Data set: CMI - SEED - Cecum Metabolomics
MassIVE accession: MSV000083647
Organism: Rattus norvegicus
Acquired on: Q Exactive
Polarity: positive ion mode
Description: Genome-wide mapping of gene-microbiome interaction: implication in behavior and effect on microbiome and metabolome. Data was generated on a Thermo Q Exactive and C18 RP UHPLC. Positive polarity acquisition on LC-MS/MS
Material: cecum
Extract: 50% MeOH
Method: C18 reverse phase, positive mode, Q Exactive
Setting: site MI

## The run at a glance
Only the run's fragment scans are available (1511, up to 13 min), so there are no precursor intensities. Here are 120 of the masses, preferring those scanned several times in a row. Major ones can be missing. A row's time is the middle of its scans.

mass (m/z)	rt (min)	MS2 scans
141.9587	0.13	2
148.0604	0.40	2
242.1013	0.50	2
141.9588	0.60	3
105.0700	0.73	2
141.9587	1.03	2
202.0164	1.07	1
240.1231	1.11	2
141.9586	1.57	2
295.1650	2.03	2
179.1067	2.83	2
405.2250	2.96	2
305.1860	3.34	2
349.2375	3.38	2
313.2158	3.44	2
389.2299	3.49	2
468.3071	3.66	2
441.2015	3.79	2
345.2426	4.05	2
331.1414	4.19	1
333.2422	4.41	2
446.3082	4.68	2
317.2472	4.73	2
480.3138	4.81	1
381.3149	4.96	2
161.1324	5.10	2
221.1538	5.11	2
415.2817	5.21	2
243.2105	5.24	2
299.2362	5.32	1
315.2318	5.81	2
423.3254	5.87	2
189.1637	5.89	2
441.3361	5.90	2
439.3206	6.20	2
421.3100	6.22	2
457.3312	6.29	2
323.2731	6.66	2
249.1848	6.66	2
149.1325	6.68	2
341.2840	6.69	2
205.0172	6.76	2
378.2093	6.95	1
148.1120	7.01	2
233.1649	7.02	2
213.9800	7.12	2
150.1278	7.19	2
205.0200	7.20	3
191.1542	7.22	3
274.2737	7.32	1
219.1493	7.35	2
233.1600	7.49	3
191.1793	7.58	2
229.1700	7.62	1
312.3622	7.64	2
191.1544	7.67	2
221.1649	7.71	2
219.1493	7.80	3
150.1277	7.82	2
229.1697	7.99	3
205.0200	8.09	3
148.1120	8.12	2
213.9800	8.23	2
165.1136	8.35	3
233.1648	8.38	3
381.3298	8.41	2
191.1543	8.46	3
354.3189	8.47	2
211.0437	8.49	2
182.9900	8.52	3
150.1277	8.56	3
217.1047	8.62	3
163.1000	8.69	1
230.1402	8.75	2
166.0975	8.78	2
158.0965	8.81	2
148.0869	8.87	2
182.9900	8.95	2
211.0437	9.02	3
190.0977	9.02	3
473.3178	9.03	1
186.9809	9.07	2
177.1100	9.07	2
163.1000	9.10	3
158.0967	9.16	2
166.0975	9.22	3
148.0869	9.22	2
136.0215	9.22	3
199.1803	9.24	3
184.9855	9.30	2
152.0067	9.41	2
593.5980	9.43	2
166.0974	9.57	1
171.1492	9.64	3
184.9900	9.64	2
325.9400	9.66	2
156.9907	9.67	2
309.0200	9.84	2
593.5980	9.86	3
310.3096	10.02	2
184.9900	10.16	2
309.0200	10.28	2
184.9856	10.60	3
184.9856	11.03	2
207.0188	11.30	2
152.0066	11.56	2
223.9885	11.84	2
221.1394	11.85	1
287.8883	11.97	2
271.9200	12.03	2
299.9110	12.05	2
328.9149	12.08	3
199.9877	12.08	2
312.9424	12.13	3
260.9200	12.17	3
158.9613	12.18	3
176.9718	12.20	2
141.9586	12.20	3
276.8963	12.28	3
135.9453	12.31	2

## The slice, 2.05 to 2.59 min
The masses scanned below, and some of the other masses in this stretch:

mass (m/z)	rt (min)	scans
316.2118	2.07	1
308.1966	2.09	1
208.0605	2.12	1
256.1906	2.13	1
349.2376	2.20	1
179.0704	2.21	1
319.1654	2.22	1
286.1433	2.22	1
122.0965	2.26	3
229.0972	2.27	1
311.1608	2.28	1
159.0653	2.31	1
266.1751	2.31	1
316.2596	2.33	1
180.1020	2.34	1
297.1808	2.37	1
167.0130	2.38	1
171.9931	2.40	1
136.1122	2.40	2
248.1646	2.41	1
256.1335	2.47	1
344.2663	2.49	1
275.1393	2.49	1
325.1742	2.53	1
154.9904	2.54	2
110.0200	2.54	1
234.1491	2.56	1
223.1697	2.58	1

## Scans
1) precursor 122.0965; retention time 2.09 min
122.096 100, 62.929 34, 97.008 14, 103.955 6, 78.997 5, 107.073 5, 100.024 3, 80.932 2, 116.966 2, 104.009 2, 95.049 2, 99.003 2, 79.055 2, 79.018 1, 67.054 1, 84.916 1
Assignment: Ion formula probably C8H12N+.

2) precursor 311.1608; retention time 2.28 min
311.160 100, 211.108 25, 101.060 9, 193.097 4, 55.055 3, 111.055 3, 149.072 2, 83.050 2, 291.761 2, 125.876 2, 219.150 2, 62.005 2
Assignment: Ion formula probably C15H23N2O5+. This scan alone may not settle the call.
Peaks: m/z 55.055 C4H7+; m/z 83.050 C5H7O+; m/z 101.060 C5H9O2+; m/z 111.055 C5H7N2O+; m/z 149.072 C8H9N2O+; m/z 193.097 C10H13N2O2+; m/z 211.108 C10H15N2O3+; m/z 311.160 C15H23N2O5+ (precursor)

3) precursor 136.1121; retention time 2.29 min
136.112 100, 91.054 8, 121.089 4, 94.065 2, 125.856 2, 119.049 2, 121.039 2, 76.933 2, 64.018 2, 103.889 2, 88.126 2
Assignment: Composition C9H14N+; not identified further.
Peaks: m/z 64.018 C4H2N+; m/z 91.054 C7H7+; m/z 94.065 C6H8N+; m/z 121.089 C8H11N+•; m/z 136.112 C9H14N+ (precursor)

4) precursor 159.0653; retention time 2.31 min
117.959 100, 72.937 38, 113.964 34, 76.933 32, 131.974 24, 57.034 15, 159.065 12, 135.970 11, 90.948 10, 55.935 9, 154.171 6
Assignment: Likely inorganic or metal-containing ion. This scan alone may not settle the call.

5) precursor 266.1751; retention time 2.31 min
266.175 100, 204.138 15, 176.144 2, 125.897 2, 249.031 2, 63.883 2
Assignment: C15H24NO3+; most likely C15H23NO3 as [M+H]+. No structure assigned.
Peaks: m/z 176.144 C12H18N+; m/z 204.138 C13H18NO+; m/z 266.175 C15H24NO3+ (precursor)

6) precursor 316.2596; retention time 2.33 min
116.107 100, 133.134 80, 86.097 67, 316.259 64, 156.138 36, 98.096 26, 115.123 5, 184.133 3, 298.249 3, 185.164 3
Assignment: C16H34N3O3+ fits the precursor's mass; [M+H]+ of C16H33N3O3. Structure not assigned.
Peaks: m/z 86.097 C5H12N+; m/z 98.096 C6H12N+; m/z 115.123 C6H15N2+; m/z 116.107 C6H14NO+; m/z 133.134 C6H17N2O+; m/z 156.138 C9H18NO+; m/z 316.259 C16H34N3O3+ (precursor)

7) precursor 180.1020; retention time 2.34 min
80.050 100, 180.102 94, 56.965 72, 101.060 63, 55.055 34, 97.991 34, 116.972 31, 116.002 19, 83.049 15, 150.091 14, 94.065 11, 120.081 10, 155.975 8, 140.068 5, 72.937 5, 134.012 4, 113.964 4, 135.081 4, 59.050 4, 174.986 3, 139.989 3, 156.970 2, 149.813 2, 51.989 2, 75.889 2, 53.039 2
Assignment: Composition C10H14NO2+; not identified further.
Chance of each structure for C10H14NO2 [M]+: 29% carboxybutylpyridinium, O=C(O)CCCC[n+]1ccccc1; 71% none of these
Peaks: m/z 55.055 C4H7+; m/z 80.050 C5H6N+; m/z 83.049 C5H7O+; m/z 94.065 C6H8N+; m/z 101.060 C5H9O2+; m/z 120.081 C8H10N+; m/z 135.081 C9H11O+; m/z 150.091 C9H12NO+; m/z 180.102 C10H14NO2+ (precursor)

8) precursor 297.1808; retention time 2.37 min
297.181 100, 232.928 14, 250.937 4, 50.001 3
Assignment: Likely inorganic or metal-containing ion. This scan alone may not settle the call.

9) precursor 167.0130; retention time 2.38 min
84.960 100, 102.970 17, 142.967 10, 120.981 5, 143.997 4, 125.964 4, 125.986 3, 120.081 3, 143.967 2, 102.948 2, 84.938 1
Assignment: Likely inorganic or metal-containing ion.

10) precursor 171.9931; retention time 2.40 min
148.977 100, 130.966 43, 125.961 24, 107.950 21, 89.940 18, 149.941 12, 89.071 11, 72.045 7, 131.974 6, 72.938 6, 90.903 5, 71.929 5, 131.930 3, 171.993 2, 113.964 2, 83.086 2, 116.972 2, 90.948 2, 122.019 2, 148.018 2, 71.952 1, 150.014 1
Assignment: Likely inorganic or metal-containing ion.

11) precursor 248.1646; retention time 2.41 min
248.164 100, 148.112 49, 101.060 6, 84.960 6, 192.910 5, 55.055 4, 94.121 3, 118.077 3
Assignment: Composition C15H22NO2+; not identified further.
Peaks: m/z 55.055 C4H7+; m/z 101.060 C5H9O2+; m/z 148.112 C10H14N+; m/z 248.164 C15H22NO2+ (precursor)

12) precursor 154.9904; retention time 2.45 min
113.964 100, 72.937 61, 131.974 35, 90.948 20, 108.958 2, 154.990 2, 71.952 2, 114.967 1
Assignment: Likely inorganic or metal-containing ion.

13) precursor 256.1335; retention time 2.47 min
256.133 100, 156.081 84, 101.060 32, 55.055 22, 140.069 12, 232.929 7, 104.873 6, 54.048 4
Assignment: C16H18NO2+; most likely C16H18NO2 as [M]+. No structure assigned. Class: Pyridines and derivatives.
Chance of each structure for C16H18NO2 [M]+: 18% O=C(O)CCCC[n+]1ccc(-c2ccccc2)cc1 (in silico); 3% O=C(O)CCCC[n+]1cccc(-c2ccccc2)c1 (in silico); 79% none of these
Peaks: m/z 55.055 C4H7+; m/z 101.060 C5H9O2+; m/z 156.081 C11H10N+; m/z 256.133 C16H18NO2+ (precursor)

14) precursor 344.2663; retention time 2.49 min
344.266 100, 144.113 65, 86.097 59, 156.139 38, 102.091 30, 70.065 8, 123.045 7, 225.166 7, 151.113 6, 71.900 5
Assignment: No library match. Tentative formulas, best first: C16H34N5O3+ 0.10. By mass alone: 156.139 C9H18NO+, 144.113 C6H14N3O+, 123.045 C7H7O2+, 102.091 C5H12NO+, 86.097 C5H12N+, 70.065 C4H8N+. Possible markers: 86.097 (leucine or isoleucine immonium).

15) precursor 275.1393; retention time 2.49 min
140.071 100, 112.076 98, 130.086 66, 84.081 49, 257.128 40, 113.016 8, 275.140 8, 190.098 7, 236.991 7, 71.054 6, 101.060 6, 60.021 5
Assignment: C15H19N2O3+; most likely C15H18N2O3 as [M+H]+. No structure assigned.
Chance of each structure for C15H18N2O3 [M+H]+: 10% O=C(O)CCCCNCC(=O)c1c[nH]c2ccccc12 (in silico); 90% none of these
Peaks: m/z 84.081 C5H10N+; m/z 101.060 C5H9O2+; m/z 112.076 C6H10NO+; m/z 130.086 C6H12NO2+; m/z 140.071 C7H10NO2+; m/z 257.128 C15H17N2O2+; m/z 275.140 C15H19N2O3+ (precursor)

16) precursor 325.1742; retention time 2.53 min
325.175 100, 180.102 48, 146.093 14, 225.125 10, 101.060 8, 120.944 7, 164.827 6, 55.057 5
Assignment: Ion formula probably C16H25N2O5+. This scan alone may not settle the call.
Peaks: m/z 101.060 C5H9O2+; m/z 180.102 C10H14NO2+; m/z 325.175 C16H25N2O5+ (precursor)

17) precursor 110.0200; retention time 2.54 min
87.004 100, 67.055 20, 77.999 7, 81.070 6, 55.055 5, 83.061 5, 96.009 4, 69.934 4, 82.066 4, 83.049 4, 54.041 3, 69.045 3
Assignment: Likely inorganic or metal-containing ion. This scan alone may not settle the call.

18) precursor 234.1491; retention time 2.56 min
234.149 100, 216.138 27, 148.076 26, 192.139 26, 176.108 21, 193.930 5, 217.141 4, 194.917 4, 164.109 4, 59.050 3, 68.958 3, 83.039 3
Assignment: Composition C14H20NO2+; not identified further.
Peaks: m/z 59.050 C3H7O+; m/z 148.076 C9H10NO+; m/z 176.108 C11H14NO+; m/z 192.139 C12H18NO+; m/z 216.138 C14H18NO+; m/z 234.149 C14H20NO2+ (precursor)

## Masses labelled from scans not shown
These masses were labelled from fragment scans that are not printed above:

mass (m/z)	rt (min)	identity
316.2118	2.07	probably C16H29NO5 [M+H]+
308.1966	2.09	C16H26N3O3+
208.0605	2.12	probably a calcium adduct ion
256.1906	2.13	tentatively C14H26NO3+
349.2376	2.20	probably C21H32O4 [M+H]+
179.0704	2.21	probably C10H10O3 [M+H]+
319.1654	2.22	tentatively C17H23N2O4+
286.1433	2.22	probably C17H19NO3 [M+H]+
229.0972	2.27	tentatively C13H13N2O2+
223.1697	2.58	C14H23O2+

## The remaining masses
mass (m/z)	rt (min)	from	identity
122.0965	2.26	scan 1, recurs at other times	tentatively C8H12N+ (perhaps background, or a peak's tail)
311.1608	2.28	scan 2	tentatively C15H23N2O5+
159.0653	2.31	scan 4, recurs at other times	probably an inorganic or metal-containing ion (perhaps background, or a peak's tail)
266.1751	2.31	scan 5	probably C15H23NO3 [M+H]+
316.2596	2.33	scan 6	probably C16H33N3O3 [M+H]+
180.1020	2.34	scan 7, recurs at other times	C10H14NO2+ (perhaps background, or a peak's tail)
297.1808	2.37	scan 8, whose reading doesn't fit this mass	unassigned
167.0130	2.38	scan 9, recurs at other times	probably an inorganic or metal-containing ion (perhaps background, or a peak's tail)
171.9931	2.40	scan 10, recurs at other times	probably an inorganic or metal-containing ion (perhaps background, or a peak's tail)
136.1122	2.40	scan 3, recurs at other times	C9H14N+ (perhaps background, or a peak's tail)
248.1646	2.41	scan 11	C15H22NO2+
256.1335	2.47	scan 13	probably C16H18NO2 [M]+
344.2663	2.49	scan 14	unassigned
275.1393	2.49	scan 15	probably C15H18N2O3 [M+H]+
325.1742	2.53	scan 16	tentatively C16H25N2O5+
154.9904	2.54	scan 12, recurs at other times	probably an inorganic or metal-containing ion (perhaps background, or a peak's tail)
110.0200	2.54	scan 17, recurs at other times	probably an inorganic or metal-containing ion (perhaps background, or a peak's tail)
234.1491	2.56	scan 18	C14H20NO2+